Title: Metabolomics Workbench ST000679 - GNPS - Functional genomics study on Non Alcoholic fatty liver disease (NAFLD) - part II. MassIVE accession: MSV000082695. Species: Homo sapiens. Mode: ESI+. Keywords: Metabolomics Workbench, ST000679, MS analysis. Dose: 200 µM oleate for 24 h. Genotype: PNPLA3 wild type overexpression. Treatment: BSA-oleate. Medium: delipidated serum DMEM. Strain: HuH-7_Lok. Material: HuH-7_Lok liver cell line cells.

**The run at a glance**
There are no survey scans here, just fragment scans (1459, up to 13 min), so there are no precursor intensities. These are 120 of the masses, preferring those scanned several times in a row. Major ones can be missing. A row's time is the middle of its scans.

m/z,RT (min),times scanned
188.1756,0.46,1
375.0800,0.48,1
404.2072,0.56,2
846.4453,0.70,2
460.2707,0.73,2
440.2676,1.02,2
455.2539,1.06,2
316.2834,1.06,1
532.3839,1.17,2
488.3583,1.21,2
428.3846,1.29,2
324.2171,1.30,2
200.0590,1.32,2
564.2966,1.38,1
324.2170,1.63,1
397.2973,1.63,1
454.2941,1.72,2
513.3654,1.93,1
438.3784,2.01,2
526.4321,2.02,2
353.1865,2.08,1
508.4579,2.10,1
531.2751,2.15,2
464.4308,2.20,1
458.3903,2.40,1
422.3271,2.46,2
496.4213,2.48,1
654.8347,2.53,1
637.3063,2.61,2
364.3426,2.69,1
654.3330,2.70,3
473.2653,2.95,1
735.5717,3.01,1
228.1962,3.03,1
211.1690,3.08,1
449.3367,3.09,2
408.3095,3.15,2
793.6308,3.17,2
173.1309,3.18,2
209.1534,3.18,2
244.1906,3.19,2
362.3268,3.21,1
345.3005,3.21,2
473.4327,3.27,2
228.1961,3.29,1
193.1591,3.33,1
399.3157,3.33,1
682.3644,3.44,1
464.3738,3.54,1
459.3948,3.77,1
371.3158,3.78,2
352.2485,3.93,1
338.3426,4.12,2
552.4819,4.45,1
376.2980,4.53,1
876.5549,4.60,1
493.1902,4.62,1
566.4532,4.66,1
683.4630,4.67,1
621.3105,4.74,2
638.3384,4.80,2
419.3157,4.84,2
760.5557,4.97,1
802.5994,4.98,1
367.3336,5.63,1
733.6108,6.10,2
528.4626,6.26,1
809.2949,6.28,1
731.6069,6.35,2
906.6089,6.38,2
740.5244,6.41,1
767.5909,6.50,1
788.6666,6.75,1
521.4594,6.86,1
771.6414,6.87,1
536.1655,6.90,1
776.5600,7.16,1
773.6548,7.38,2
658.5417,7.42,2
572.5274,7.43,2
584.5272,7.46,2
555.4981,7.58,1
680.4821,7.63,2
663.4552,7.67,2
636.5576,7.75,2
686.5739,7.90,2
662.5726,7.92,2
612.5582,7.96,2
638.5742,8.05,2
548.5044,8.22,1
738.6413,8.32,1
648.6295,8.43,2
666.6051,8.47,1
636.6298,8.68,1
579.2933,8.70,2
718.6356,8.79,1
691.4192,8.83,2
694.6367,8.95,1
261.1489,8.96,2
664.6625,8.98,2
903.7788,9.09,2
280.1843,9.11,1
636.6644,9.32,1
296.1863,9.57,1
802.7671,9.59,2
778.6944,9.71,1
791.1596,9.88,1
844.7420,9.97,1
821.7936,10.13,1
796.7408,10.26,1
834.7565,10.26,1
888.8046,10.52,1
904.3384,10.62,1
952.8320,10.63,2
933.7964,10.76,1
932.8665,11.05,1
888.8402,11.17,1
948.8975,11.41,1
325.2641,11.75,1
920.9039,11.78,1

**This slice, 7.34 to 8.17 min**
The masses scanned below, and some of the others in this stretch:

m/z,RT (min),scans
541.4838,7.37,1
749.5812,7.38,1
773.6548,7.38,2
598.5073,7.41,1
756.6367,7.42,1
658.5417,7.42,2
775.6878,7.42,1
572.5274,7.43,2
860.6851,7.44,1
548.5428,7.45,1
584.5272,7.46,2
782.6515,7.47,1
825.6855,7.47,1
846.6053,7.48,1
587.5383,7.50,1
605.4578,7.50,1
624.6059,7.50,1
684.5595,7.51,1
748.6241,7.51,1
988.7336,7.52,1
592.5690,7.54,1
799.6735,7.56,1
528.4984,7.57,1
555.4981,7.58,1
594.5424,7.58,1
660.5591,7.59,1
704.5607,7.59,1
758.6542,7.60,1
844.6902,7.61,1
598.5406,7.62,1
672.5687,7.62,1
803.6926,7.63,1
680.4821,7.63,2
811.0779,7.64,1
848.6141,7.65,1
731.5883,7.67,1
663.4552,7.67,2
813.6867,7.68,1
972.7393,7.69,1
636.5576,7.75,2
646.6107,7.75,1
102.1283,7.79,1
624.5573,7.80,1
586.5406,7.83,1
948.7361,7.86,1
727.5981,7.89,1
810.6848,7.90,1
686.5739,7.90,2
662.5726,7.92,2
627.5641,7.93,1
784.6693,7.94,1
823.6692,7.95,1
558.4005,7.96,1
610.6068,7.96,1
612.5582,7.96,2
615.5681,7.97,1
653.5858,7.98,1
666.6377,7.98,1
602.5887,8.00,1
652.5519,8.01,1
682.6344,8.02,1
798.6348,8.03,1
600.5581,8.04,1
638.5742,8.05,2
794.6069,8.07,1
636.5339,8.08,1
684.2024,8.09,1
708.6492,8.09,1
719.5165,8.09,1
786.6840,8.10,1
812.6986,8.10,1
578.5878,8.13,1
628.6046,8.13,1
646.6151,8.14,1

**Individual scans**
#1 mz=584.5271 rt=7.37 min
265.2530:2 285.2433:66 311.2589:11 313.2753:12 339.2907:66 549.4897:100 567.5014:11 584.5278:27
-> Lipid: DG 14:0_18:1 (C35H66O5, [M+NH4]+).
Fragment ions: 584.5278 = C35H70NO5+ (precursor); 567.5014 = C35H67O5+ loss of NH3; 549.4897 = C35H65O4+ loss of H2O + NH3; 339.2907 = C21H39O3+; 313.2753 = C19H37O3+; 311.2589 = C19H35O3+; 285.2433 = C17H33O3+

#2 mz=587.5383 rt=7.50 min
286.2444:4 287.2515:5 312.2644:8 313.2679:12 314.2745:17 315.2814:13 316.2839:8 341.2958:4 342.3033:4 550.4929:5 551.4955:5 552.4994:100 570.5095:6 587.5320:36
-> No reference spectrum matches. Formula candidates: C34H71N2O5+ 0.60. The first would be C34H67NO5 as [M+NH4]+. Under C34H71N2O5+: assigned product ions: 570.5095 C34H68NO5+, 552.4994 C34H66NO4+, 316.2839 C18H38NO3+, 315.2814 C21H35N2+. Precursor loses H2O + NH3 to 552.4994.

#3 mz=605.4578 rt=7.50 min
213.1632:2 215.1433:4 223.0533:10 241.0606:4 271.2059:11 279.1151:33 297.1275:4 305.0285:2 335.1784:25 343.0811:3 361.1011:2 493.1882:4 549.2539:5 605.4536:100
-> Elutes with scan 1, and together they fit one molecule, C35H66O5, as [M+NH4]+ there and [M+K]+ here. So this ion is probably C35H66KO5+.

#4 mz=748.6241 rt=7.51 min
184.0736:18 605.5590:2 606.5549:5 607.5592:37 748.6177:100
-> Likely formula C42H86NO7P ([M+H]+, ion C42H87NO7P+). (p = 0.96). Likely class: Glycerophospholipids.
Fragment ions: 748.6177 = C42H87NO7P+ (precursor); 184.0736 = C5H15NO4P+

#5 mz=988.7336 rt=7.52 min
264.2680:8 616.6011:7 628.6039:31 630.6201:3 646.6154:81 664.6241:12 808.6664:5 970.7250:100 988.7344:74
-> A weak lead: Hex2Cer 42:2;O3, C54H101NO14, [M+H]+. (p = 0.63).
Fragment ions: 988.7344 = C54H102NO14+ (precursor); 970.7250 = C54H100NO13+ loss of H2O; 808.6664 = C48H90NO8+ loss of C6H12O6; 664.6241 = C42H82NO4+; 646.6154 = C42H80NO3+; 628.6039 = C42H78NO2+; 616.6011 = C41H78NO2+; 264.2680 = C18H34N+

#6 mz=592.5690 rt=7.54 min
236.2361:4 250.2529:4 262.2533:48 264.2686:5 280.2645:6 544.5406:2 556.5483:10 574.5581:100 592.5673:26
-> A weak lead: Cer 38:2;O2, C38H73NO3, [M+H]+. (p = 0.59).
Fragment ions: 592.5673 = C38H74NO3+ (precursor); 574.5581 = C38H72NO2+ loss of H2O; 556.5483 = C38H70NO+ loss of 2 H2O; 280.2645 = C18H34NO+; 264.2686 = C18H34N+; 262.2533 = C18H32N+; 250.2529 = C17H32N+; 236.2361 = C16H30N+

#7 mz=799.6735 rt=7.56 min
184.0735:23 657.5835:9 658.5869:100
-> Ion formula C46H92N2O6P+; adduct and structure open.

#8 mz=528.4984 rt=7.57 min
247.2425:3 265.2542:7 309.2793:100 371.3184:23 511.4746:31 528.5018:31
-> Likely formula C32H62O4 ([M+NH4]+, ion C32H66NO4+). Much of the strong signal is not assigned to this ion.

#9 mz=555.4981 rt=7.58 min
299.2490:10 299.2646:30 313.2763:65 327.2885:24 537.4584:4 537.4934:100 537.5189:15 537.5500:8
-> Best ion formula, uncertain: C34H67O5+. This ion alone may not settle the call.

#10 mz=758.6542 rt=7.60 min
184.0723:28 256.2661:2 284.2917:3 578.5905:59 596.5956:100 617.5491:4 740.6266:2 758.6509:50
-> Probably HexCer 38:0;O2, C44H87NO8, as [M+H]+. (p = 0.84).
Fragment ions: 758.6509 = C44H88NO8+ (precursor); 596.5956 = C38H78NO3+ loss of C6H10O5; 578.5905 = C38H76NO2+ loss of C6H12O6

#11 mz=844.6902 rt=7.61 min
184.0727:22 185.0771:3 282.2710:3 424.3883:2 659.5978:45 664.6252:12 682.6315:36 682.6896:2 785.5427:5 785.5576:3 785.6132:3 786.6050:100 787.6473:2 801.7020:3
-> Likely formula C48H93NO10 ([M+H]+, ion C48H94NO10+). A better scan would help confirm this. (p = 0.90).
Fragment ions: 786.6050 = C44H84NO10+ loss of C4H10; 682.6315 = C42H84NO5+ loss of C6H10O5; 664.6252 = C42H82NO4+ loss of C6H12O6

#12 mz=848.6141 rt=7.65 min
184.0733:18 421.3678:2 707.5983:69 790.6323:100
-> Best ion formula, uncertain: C49H87NO8P+.

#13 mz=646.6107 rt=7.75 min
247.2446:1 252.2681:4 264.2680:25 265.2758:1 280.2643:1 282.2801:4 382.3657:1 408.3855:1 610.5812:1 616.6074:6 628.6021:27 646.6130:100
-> Likely formula C42H79NO3 ([M+H]+, ion C42H80NO3+). (p = 0.74).
Fragment ions: 646.6130 = C42H80NO3+ (precursor); 628.6021 = C42H78NO2+ loss of H2O; 282.2801 = C18H36NO+; 264.2680 = C18H34N+; 252.2681 = C17H34N+

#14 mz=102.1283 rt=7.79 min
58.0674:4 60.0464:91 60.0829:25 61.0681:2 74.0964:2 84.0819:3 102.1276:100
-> Best ion formula, uncertain: C6H16N+.

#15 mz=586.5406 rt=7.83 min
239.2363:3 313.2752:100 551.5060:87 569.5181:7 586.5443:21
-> [M+NH4]+ of DG 16:0_16:0, C35H68O5 (rule-based lipid annotation). Branching and the place of the chain on the backbone are not determined.
Fragment ions: 586.5443 = C35H72NO5+ (precursor); 551.5060 = C35H67O4+ loss of H2O + NH3; 313.2752 = C19H37O3+

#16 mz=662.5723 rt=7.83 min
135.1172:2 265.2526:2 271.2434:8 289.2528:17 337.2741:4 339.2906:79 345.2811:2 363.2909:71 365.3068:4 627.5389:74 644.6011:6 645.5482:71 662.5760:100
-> Fragments are those of a diacylglycerol. Mass fits DG 18:1_20:3, C41H72O5, as [M+NH4]+.
Fragment ions: 662.5760 = C41H76NO5+ (precursor); 645.5482 = C41H73O5+ loss of NH3; 365.3068 = C23H41O3+; 363.2909 = C23H39O3+; 339.2906 = C21H39O3+; 337.2741 = C21H37O3+; 289.2528 = C20H33O+; 271.2434 = C20H31+

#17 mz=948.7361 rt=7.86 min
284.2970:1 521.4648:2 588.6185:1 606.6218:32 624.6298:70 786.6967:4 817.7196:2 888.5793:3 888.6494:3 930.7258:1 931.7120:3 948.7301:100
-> Likely formula C52H101NO13 ([M+H]+, ion C52H102NO13+). (p = 0.98).
Fragment ions: 948.7301 = C52H102NO13+ (precursor); 786.6967 = C50H92NO5+; 624.6298 = C40H82NO3+; 606.6218 = C40H80NO2+

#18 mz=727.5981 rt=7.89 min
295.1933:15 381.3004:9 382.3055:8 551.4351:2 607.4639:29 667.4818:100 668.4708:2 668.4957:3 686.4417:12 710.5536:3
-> Best ion formula, uncertain: C45H79N2O5+. This ion alone may not settle the call. Much of the strong signal is not assigned to this ion.

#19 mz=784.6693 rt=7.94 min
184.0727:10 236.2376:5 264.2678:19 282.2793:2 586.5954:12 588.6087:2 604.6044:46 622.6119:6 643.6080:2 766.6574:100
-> Likely formula C46H89NO8 ([M+H]+, ion C46H90NO8+). (p = 1.00).
Fragment ions: 766.6574 = C46H88NO7+ loss of H2O; 622.6119 = C40H80NO3+ loss of C6H10O5; 604.6044 = C40H78NO2+ loss of C6H12O6; 586.5954 = C40H76NO+ loss of C6H14O7; 264.2678 = C18H34N+; 236.2376 = C16H30N+

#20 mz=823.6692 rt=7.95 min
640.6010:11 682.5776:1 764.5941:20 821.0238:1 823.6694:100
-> Likely formula C46H93N2O6P ([M+Na]+, ion C46H93N2NaO6P+). (p = 0.99).
Fragment ions: 823.6694 = C46H93N2NaO6P+ (precursor); 764.5941 = C43H84NNaO6P+ loss of C3H9N

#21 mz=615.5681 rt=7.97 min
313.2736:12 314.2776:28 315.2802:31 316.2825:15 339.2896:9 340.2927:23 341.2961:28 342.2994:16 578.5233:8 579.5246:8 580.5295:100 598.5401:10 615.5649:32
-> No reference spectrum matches. Formula candidates: C36H75N2O5+ 0.76. The first would be C36H71NO5 as [M+NH4]+. Under C36H75N2O5+: assigned ions: 598.5401 C36H72NO5+, 580.5295 C36H70NO4+, 342.2994 C20H40NO3+, 315.2802 C21H35N2+, 313.2736 C19H37O3+. Precursor loses NH3 to 598.5401, H2O + NH3 to 580.5295.

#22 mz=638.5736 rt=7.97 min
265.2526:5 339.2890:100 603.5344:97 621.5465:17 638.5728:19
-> Lipid: DG 18:1_18:1 (C39H72O5, [M+NH4]+).
Fragment ions: 638.5728 = C39H76NO5+ (precursor); 621.5465 = C39H73O5+ loss of NH3; 603.5344 = C39H71O4+ loss of H2O + NH3; 339.2890 = C21H39O3+; 265.2526 = C18H33O+

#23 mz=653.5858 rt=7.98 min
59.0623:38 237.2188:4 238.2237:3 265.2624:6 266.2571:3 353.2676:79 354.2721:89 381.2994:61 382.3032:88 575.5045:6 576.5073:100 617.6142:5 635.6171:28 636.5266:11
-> Ion formula C42H78NaO3+; adduct and structure open. This ion alone may not settle the call. Much of the strong signal is not assigned to this ion.

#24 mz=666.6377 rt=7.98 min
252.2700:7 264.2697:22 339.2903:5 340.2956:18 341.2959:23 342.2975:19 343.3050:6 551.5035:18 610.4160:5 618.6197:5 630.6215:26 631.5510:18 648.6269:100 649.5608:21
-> A weak lead: Cer 42:1;O3, C42H83NO4, [M+H]+. (p = 0.59).
Fragment ions: 648.6269 = C42H82NO3+ loss of H2O; 630.6215 = C42H80NO2+ loss of 2 H2O; 618.6197 = C41H80NO2+ loss of CH4O2; 551.5035 = C35H67O4+ loss of C7H17N; 339.2903 = C21H39O3+; 264.2697 = C18H34N+; 252.2700 = C17H34N+

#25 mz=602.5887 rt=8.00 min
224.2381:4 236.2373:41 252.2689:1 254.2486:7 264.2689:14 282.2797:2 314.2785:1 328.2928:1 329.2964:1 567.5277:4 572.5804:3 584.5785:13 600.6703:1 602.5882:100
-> Ion formula C40H76NO2+; adduct and structure open. (p = 0.99). Likely class: Sphingolipids.
Fragment ions: 602.5882 = C40H76NO2+ (precursor); 584.5785 = C40H74NO+ loss of H2O; 282.2797 = C18H36NO+; 264.2689 = C18H34N+; 254.2486 = C16H32NO+; 236.2373 = C16H30N+; 224.2381 = C15H30N+

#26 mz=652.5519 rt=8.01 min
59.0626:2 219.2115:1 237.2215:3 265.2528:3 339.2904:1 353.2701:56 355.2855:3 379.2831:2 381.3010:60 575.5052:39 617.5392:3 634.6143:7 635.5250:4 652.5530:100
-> Likely formula C39H70O6 ([M+NH4]+, ion C39H74NO6+). (p = 0.91).
Fragment ions: 652.5530 = C39H74NO6+ (precursor); 635.5250 = C39H71O6+ loss of NH3; 575.5052 = C37H67O4+ loss of C2H7NO2; 381.3010 = C23H41O4+; 355.2855 = C21H39O4+; 353.2701 = C21H37O4+; 265.2528 = C18H33O+; 237.2215 = C16H29O+

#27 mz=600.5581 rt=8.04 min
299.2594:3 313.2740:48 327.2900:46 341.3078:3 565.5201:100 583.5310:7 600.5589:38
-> Level 3: DG 16:0_17:0 | C36H70O5 | [M+NH4]+.
Fragment ions: 600.5589 = C36H74NO5+ (precursor); 583.5310 = C36H71O5+ loss of NH3; 565.5201 = C36H69O4+ loss of H2O + NH3; 327.2900 = C20H39O3+; 313.2740 = C19H37O3+

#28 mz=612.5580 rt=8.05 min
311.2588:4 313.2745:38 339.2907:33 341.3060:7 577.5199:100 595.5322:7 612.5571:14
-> Lipid: DG 16:0_18:1 (C37H70O5, [M+NH4]+).
Fragment ions: 612.5571 = C37H74NO5+ (precursor); 595.5322 = C37H71O5+ loss of NH3; 577.5199 = C37H69O4+ loss of H2O + NH3; 341.3060 = C21H41O3+; 339.2907 = C21H39O3+; 313.2745 = C19H37O3+

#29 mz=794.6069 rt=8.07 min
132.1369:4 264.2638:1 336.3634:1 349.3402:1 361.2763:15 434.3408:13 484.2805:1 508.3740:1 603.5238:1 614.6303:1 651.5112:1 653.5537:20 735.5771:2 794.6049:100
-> Best ion formula, uncertain: C46H85NO7P+. (p = 0.43).
Fragment ions: 794.6049 = C46H85NO7P+ (precursor); 653.5537 = C43H73O4+; 651.5112 = C39H72O5P+ loss of C7H13NO2; 508.3740 = C26H55NO6P+; 484.2805 = C25H43NO6P+; 336.3634 = C23H46N+

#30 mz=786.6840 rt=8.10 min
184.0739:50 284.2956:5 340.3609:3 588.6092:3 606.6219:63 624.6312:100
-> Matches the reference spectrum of HexCer 40:0;O2: C46H91NO8, ion [M+H]+.
Fragment ions: 624.6312 = C40H82NO3+ loss of C6H10O5; 284.2956 = C18H38NO+

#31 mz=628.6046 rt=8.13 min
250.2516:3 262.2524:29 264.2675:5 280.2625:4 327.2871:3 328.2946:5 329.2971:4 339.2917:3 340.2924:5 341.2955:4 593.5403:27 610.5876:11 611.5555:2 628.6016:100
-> Ion formula C42H78NO2+; adduct and structure open. A better scan would help confirm this.

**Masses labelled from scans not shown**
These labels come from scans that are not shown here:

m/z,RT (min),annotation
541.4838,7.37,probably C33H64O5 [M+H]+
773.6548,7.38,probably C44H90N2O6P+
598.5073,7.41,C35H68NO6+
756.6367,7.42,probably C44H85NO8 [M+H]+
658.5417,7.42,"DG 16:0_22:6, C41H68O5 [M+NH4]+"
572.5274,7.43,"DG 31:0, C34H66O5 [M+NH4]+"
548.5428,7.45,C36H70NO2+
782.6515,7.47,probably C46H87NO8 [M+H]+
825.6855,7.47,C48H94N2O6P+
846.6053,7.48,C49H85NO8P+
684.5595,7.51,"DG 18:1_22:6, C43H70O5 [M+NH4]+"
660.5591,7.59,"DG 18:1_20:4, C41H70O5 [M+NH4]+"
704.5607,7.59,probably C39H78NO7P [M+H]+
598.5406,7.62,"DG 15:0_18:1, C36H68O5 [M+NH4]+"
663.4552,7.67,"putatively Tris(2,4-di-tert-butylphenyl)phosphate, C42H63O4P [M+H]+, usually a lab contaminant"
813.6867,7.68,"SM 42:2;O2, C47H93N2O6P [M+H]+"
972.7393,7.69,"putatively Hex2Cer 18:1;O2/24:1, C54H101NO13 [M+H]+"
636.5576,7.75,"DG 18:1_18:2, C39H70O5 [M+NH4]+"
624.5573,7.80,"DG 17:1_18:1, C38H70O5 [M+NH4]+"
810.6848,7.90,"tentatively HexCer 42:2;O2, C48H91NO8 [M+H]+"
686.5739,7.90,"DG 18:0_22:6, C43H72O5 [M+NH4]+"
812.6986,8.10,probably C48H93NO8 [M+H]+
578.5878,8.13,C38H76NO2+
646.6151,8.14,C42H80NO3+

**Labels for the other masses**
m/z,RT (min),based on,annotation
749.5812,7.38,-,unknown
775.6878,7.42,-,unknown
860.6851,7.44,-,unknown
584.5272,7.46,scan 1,"DG 14:0_18:1, C35H66O5 [M+NH4]+"
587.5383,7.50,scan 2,unknown
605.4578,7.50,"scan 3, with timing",probably [M+K]+ of the molecule that gives 584.5272 (DG 14:0_18:1)
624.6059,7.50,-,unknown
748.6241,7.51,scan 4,probably C42H86NO7P [M+H]+
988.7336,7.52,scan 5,"tentatively Hex2Cer 42:2;O3, C54H101NO14 [M+H]+"
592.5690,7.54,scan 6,"tentatively Cer 38:2;O2, C38H73NO3 [M+H]+"
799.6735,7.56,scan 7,probably C46H92N2O6P+
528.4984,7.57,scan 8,probably C32H62O4 [M+NH4]+ (the spectrum may be mixed)
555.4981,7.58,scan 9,tentatively C34H67O5+
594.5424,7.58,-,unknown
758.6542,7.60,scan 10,"likely HexCer 38:0;O2, C44H87NO8 [M+H]+"
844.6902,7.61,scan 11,probably C48H93NO10 [M+H]+
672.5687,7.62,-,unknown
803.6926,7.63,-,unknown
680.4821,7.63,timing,"probably [M+NH4]+ of the molecule that gives 663.4552 (putatively Tris(2,4-di-tert-butylphenyl)phosphate), usually a lab contaminant"
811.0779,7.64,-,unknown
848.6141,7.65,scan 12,tentatively C49H87NO8P+
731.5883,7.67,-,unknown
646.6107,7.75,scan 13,probably C42H79NO3 [M+H]+
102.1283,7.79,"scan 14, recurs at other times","tentatively C6H16N+ (perhaps background, or a peak's tail)"
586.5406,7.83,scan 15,"DG 16:0_16:0, C35H68O5 [M+NH4]+"
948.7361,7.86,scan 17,probably C52H101NO13 [M+H]+
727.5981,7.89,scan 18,tentatively C45H79N2O5+ (the spectrum may be mixed)
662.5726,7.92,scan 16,"DG 18:1_20:3, C41H72O5 [M+NH4]+"
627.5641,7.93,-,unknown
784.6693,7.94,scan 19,probably C46H89NO8 [M+H]+
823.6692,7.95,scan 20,probably C46H93N2O6P [M+Na]+
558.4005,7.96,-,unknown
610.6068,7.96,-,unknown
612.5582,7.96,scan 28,"DG 16:0_18:1, C37H70O5 [M+NH4]+"
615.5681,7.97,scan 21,unknown
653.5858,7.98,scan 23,probably C42H78NaO3+ (the spectrum may be mixed)
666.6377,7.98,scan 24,"tentatively Cer 42:1;O3, C42H83NO4 [M+H]+"
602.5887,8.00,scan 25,C40H76NO2+
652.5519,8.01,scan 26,probably C39H70O6 [M+NH4]+
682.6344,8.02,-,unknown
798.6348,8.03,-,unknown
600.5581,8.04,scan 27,"DG 16:0_17:0, C36H70O5 [M+NH4]+"
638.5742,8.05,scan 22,"DG 18:1_18:1, C39H72O5 [M+NH4]+"
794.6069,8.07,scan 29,tentatively C46H85NO7P+
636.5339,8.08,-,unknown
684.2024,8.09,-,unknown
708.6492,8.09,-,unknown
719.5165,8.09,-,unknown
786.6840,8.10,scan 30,"putatively HexCer 40:0;O2, C46H91NO8 [M+H]+"
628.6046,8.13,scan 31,probably C42H78NO2+

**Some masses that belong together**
- At 7.46 min, 2 masses probably come from one molecule, DG 14:0_18:1 (C35H66O5): 584.5272 [M+NH4]+ and 605.4578 [M+K]+.
- At 7.67 min, 2 masses probably come from one molecule, putatively Tris(2,4-di-tert-butylphenyl)phosphate (C42H63O4P), usually a lab contaminant: 663.4552 [M+H]+ and 680.4821 [M+NH4]+.